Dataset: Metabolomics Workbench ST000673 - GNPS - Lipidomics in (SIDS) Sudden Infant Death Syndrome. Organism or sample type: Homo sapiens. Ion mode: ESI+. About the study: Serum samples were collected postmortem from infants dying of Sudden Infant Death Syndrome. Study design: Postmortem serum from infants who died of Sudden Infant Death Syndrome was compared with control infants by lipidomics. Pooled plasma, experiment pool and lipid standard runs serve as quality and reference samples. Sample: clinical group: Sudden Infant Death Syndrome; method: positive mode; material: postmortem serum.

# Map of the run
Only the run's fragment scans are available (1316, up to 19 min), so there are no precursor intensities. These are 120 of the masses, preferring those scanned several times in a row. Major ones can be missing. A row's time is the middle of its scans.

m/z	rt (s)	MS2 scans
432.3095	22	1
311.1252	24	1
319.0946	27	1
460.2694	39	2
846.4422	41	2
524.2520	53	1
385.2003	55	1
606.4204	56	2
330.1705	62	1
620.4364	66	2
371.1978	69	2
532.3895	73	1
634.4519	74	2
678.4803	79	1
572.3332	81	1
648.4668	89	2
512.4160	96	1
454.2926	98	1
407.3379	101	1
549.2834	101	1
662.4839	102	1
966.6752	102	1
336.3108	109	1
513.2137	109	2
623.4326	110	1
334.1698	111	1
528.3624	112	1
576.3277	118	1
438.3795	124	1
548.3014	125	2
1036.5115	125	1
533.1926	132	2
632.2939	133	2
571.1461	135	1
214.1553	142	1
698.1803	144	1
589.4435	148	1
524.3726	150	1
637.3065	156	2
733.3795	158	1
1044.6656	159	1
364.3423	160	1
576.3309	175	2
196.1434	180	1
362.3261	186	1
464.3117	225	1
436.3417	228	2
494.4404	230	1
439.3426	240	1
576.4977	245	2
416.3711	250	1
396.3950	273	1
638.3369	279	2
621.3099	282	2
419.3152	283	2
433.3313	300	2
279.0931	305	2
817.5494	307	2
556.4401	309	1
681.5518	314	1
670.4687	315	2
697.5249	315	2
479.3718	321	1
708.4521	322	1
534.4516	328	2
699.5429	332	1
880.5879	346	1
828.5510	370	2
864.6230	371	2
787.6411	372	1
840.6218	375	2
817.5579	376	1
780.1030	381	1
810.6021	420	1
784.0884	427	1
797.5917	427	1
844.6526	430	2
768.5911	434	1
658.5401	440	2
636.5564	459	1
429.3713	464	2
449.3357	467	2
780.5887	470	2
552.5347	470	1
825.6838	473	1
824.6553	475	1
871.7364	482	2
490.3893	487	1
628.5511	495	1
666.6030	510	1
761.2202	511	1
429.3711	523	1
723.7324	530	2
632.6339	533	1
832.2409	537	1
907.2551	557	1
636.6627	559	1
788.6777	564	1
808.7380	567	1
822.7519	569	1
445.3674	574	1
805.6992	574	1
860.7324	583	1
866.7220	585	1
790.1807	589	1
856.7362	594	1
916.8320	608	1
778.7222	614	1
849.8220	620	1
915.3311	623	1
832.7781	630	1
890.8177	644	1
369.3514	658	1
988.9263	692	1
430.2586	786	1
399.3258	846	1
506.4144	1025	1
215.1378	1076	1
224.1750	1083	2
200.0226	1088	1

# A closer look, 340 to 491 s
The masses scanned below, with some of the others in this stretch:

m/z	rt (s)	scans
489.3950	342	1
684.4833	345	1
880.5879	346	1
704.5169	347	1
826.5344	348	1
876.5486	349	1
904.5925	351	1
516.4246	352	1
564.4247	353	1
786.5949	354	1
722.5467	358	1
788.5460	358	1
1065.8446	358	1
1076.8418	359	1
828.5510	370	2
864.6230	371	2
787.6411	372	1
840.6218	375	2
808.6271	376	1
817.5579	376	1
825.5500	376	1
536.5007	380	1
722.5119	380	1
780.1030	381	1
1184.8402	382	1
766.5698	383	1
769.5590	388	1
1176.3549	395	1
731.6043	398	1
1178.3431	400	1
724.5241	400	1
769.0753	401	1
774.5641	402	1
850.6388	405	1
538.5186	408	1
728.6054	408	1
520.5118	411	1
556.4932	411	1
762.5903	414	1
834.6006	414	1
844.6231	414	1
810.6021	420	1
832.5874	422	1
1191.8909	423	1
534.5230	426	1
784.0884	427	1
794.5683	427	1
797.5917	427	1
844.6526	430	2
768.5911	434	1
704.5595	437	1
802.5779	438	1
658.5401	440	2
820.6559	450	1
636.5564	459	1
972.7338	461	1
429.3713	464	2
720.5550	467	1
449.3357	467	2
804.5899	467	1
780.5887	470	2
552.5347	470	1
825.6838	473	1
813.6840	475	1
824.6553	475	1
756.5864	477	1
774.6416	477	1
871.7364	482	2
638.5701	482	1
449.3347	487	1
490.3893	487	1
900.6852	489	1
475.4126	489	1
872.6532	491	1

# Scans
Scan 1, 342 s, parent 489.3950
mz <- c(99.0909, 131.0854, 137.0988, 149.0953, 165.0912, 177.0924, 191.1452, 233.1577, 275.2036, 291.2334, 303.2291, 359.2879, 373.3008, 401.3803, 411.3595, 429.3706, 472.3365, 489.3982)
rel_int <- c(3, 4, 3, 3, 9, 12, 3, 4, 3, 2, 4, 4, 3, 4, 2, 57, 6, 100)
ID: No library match. No formula scored well. By mass alone: 131.0854 C10H11+, 99.0909 C5H11N2+.

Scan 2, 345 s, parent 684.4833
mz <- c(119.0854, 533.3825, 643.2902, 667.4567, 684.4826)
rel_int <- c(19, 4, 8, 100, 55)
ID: Precursor ion composition C41H66NO7+; no structure assigned.
Peaks:
684.4826 C41H66NO7+ (precursor)
667.4567 C41H63O7+
533.3825 C32H53O6+
119.0854 C9H11+

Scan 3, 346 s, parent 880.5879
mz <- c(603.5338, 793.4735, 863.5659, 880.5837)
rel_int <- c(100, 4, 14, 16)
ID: C45H87NO13P+; most likely C45H83O13P as [M+NH4]+. No structure assigned. Class: Glycerophospholipids.
Peaks:
880.5837 C45H87NO13P+ (precursor)
863.5659 C45H84O13P+
603.5338 C39H71O4+

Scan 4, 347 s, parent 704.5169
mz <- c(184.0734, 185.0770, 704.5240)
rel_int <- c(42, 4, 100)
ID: C38H75NO8P+; most likely C38H74NO8P as [M+H]+. No structure assigned. Class: Glycerophospholipids.
Peaks:
704.5240 C38H75NO8P+ (precursor)
184.0734 C5H15NO4P+

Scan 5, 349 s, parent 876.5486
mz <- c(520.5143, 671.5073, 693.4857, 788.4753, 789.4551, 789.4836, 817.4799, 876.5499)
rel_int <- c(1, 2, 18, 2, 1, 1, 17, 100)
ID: C50H80NNaO8P+; most likely C50H80NO8P as [M+Na]+. No structure assigned. Class: Glycerophospholipids.
Peaks:
876.5499 C50H80NNaO8P+ (precursor)
817.4799 C47H71NaO8P+

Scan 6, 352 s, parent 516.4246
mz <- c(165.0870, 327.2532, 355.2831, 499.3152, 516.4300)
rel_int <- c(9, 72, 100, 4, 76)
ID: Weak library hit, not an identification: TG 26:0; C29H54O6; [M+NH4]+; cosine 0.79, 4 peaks. Candidate ion formulas, none certain: C29H58NO6+ 0.47.

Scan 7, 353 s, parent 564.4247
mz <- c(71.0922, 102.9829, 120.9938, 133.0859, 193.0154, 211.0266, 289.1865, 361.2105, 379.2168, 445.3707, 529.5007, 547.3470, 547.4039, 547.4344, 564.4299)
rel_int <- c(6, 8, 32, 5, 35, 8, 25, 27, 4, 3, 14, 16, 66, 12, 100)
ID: Ion formula C30H62NO6S+; adduct and structure open.

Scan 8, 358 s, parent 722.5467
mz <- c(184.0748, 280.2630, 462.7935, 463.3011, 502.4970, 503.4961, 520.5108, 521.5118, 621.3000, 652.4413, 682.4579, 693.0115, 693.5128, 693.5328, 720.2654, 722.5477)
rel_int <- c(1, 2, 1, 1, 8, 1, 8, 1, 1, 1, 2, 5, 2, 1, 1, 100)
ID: Ion formula C40H78NNaO6P+; adduct and structure open. Another ion of the same compound would help confirm this.
Peaks:
722.5477 C40H78NNaO6P+ (precursor)
280.2630 C18H34NO+
184.0748 C12H10NO+

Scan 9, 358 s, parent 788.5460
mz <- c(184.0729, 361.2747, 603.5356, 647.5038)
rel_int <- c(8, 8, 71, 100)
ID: Lipid: PS 36:2 (C42H78NO10P, [M+H]+). Only the total of carbons and double bonds is known.
Peaks:
603.5356 C39H71O4+
361.2747 C23H37O3+

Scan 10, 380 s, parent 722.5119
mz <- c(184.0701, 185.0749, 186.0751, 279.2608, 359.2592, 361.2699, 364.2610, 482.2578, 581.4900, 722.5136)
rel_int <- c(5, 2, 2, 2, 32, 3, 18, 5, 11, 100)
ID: Ion formula C41H73NO7P+; adduct and structure open. Class: Glycerophospholipids.
Peaks:
722.5136 C41H73NO7P+ (precursor)
364.2610 C18H39NO4P+
359.2592 C23H35O3+

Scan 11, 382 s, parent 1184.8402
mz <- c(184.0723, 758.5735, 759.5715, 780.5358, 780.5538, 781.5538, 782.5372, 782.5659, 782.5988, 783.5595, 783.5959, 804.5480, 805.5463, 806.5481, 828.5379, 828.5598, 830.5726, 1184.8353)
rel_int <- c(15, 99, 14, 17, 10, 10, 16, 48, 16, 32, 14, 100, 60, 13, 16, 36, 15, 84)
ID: [M+H]+ of C62H109N11O11; a weak lead is CC=CCC(C)C=C1C(=O)NC(CC)C(=O)N(C)CC(=O)N(C)C(CC(C)C)C(=O)NC(C(C)C)C(=O)N(C)C(CC(C)C)C(=O)NC(C)C(=O)NC(C)C(=O)N(C)C(CC(C)C)C(=O)N(C)C(CC(C)C)C(=O)N(C)C(C(C)C)C(=O)N1C or something close to it.

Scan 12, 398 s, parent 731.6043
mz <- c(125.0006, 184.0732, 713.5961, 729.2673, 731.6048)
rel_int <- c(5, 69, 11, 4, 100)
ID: Level 3: SM 36:1;O2 | C41H83N2O6P | [M+H]+.
Peaks:
731.6048 C41H84N2O6P+ (precursor)
713.5961 C41H82N2O5P+
184.0732 C5H15NO4P+
125.0006 C2H6O4P+

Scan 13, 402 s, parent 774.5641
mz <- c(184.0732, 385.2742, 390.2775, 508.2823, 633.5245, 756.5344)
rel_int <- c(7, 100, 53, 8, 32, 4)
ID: Tentatively the lipid PS O-36:2 (C42H80NO9P, [M+H]+).
Peaks:
385.2742 C25H37O3+
184.0732 C5H15NO4P+

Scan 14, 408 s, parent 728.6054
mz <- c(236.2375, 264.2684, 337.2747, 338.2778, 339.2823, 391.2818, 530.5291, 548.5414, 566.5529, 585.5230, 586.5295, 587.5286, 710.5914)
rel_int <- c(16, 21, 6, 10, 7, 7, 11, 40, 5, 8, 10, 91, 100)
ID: C42H82NO8+; most likely C42H81NO8 as [M+H]+. No structure assigned. Class: Sphingolipids.
Peaks:
710.5914 C42H80NO7+
586.5295 C39H70O3+•
585.5230 C39H69O3+
566.5529 C36H72NO3+
548.5414 C36H70NO2+
530.5291 C36H68NO+
337.2747 C21H37O3+
264.2684 C18H34N+
236.2375 C16H30N+

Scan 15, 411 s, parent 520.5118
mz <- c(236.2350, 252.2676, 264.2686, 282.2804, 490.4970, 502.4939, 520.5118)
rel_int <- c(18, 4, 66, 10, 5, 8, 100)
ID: Likely the lipid Cer 34:1;O2 (C34H67NO3, [M+H-H2O]+).
Peaks:
520.5118 C34H66NO2+ (precursor)
490.4970 C33H64NO+
282.2804 C18H36NO+
264.2686 C18H34N+
252.2676 C17H34N+

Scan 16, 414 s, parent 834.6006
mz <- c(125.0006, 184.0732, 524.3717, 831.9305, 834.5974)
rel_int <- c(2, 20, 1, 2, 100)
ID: Lipid: PC 40:6 (C48H84NO8P, [M+H]+). Only the total of carbons and double bonds is known.
Peaks:
834.5974 C48H85NO8P+ (precursor)
184.0732 C5H15NO4P+
125.0006 C2H6O4P+

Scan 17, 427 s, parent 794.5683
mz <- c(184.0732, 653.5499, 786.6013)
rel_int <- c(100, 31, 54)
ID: Ion formula C45H81NO8P+; adduct and structure open. Class: Glycerophospholipids.
Peaks:
653.5499 C43H73O4+
184.0732 C5H15NO4P+

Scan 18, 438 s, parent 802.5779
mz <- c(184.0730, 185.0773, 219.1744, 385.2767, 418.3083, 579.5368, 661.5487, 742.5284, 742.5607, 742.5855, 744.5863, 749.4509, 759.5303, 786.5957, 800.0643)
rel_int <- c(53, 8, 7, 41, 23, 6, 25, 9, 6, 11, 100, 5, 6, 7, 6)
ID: Precursor ion composition C47H81NO7P+; no structure assigned.
Peaks:
759.5303 C45H76O7P+
579.5368 C37H71O4+
385.2767 C28H35N+•
219.1744 C15H23O+
184.0730 C5H15NO4P+

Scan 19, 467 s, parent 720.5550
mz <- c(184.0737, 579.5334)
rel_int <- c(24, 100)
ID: Ion formula C39H79NO8P+; adduct and structure open. Class: Glycerophospholipids.
Peaks:
579.5334 C37H71O4+
184.0737 C5H15NO4P+

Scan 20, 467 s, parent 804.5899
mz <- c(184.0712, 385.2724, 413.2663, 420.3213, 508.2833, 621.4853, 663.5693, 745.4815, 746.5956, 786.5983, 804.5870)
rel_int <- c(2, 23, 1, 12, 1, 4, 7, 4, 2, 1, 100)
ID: Ion formula C47H83NO7P+; adduct and structure open. Class: Glycerophospholipids.
Peaks:
804.5870 C47H83NO7P+ (precursor)
508.2833 C27H43NO6P+
420.3213 C22H47NO4P+

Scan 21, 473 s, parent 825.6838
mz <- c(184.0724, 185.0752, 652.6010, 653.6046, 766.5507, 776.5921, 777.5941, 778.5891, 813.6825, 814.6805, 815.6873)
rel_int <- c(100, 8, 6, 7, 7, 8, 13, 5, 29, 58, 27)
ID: Precursor ion composition C48H94N2O6P+; no structure assigned.
Peaks:
184.0724 C5H15NO4P+

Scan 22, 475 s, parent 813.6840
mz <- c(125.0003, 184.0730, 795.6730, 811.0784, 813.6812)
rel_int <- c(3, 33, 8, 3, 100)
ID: Lipid: SM 42:2;O2 (C47H93N2O6P, [M+H]+).
Peaks:
813.6812 C47H94N2O6P+ (precursor)
795.6730 C47H92N2O5P+
184.0730 C5H15NO4P+
125.0003 C2H6O4P+

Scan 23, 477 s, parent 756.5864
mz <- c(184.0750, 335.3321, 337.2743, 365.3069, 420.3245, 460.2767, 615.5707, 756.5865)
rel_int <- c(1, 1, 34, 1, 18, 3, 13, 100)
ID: C43H83NO7P+; most likely C43H82NO7P as [M+H]+. No structure assigned. Class: Glycerophospholipids.
Peaks:
756.5865 C43H83NO7P+ (precursor)
615.5707 C41H75O3+
420.3245 C22H47NO4P+
365.3069 C23H41O3+
337.2743 C21H37O3+
335.3321 C23H43O+
184.0750 C12H10NO+

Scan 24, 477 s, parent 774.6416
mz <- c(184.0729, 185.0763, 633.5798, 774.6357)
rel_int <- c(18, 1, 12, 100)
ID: Lipid PC O-36:1 (C44H88NO7P, [M+H]+); chains and positions are not fixed.
Peaks:
774.6357 C44H89NO7P+ (precursor)
633.5798 C41H77O4+
184.0729 C5H15NO4P+

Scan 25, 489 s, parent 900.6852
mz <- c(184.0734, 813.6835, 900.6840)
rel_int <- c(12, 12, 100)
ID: Tentatively the lipid PC O-46:8 (C54H94NO7P, [M+H]+).
Peaks:
900.6840 C54H95NO7P+ (precursor)
184.0734 C5H15NO4P+

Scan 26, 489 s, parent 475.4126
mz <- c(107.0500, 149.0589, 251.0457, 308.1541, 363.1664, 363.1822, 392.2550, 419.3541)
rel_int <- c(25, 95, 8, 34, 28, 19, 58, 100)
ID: C31H55O3+; most likely C31H54O3 as [M+H]+. No structure assigned. Class: Fatty Acyls.
Candidates for C31H54O3 [M+H]+, with the chance of each:
octadecyl 3-(3-tert-butyl-4-hydroxyphenyl)propanoate, CCCCCCCCCCCCCCCCCCOC(=O)CCc1ccc(O)c(C(C)(C)C)c1 (0.46)
tetradecyl 3-(3,5-ditert-butyl-4-hydroxyphenyl)propanoate, CCCCCCCCCCCCCCOC(=O)CCc1cc(C(C)(C)C)c(O)c(C(C)(C)C)c1 (0.10)
octadecyl 3-(3-butan-2-yl-4-hydroxyphenyl)propanoate, CCCCCCCCCCCCCCCCCCOC(=O)CCc1ccc(O)c(C(C)CC)c1 (0.07)
octadecyl 3-(2-tert-butyl-4-hydroxyphenyl)propanoate, CCCCCCCCCCCCCCCCCCOC(=O)CCc1ccc(O)cc1C(C)(C)C (0.06)
CC(C)CCCCCCCCCCCOC(=O)CCc1cc(C(C)(C)C)c(O)c(C(C)(C)C)c1 (0.03)
not listed (0.28)
Peaks:
419.3541 C27H47O3+
149.0589 C9H9O2+
107.0500 C7H7O+

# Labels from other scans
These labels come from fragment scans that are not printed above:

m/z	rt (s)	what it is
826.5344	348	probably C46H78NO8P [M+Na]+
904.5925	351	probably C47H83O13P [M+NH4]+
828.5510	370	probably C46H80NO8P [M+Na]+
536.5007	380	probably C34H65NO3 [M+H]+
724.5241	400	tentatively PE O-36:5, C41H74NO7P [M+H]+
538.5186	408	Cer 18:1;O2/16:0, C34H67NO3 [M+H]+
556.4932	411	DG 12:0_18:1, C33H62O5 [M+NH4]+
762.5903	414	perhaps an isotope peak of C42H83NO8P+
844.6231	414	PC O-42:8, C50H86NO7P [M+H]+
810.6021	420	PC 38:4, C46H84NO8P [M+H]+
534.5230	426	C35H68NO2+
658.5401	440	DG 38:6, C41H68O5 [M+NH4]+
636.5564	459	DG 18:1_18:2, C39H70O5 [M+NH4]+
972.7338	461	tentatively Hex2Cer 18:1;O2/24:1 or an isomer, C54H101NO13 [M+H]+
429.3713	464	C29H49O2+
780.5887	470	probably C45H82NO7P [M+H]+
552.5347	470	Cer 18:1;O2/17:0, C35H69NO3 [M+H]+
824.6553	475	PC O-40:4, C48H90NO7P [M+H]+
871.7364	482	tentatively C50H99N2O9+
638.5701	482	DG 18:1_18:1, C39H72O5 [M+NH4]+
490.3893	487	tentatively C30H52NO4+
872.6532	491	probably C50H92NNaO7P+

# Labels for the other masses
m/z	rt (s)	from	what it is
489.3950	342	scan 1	unknown
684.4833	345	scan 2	C41H66NO7+
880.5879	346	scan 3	probably C45H83O13P [M+NH4]+
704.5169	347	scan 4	probably C38H74NO8P [M+H]+
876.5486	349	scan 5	probably C50H80NO8P [M+Na]+
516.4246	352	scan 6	unknown
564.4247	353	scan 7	probably C30H62NO6S+
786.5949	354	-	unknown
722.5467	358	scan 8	probably C40H78NNaO6P+
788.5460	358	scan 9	PS 36:2, C42H78NO10P [M+H]+
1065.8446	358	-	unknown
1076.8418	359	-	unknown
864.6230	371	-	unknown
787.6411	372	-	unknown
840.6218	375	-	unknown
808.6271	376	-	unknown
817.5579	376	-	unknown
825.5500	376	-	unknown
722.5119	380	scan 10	C41H73NO7P+
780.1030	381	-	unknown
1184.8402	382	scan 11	tentatively CC=CCC(C)C=C1C(=O)NC(CC)C(=O)N(C)CC(=O)N(C)C(CC(C)C)C(=O)NC(C(C)C)C(=O)N(C)C(CC(C)C)C(=O)NC(C)C(=O)NC(C)C(=O)N(C)C(CC(C)C)C(=O)N(C)C(CC(C)C)C(=O)N(C)C(C(C)C)C(=O)N1C or an isomer, C62H109N11O11 [M+H]+
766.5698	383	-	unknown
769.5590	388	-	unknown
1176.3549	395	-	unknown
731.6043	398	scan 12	SM 36:1;O2, C41H83N2O6P [M+H]+
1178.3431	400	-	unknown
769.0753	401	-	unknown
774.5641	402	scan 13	tentatively PS O-36:2, C42H80NO9P [M+H]+
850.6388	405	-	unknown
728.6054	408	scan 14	probably C42H81NO8 [M+H]+
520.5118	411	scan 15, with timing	probably [M+H-H2O]+ of the molecule that gives 538.5186 (Cer 18:1;O2/16:0)
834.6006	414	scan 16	PC 40:6, C48H84NO8P [M+H]+
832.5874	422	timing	probably [M+Na]+ of the molecule that gives 810.6021 (PC 38:4)
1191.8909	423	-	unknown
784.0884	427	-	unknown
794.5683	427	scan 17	C45H81NO8P+
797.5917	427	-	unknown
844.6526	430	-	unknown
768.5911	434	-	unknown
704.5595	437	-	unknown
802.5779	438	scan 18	C47H81NO7P+
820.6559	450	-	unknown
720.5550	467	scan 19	C39H79NO8P+
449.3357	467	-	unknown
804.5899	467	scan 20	C47H83NO7P+
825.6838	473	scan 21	C48H94N2O6P+
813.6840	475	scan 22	SM 42:2;O2, C47H93N2O6P [M+H]+
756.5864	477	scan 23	probably C43H82NO7P [M+H]+
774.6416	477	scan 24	PC O-36:1, C44H88NO7P [M+H]+
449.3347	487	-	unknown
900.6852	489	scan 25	tentatively PC O-46:8, C54H94NO7P [M+H]+
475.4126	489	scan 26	probably C31H54O3 [M+H]+

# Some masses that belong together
- At 408 s, 2 masses probably come from one molecule, Cer 18:1;O2/16:0 (C34H67NO3): 538.5186 [M+H]+ and 520.5118 [M+H-H2O]+.
- At 420 s, 2 masses probably come from one molecule, PC 38:4 (C46H84NO8P): 810.6021 [M+H]+ and 832.5874 [M+Na]+.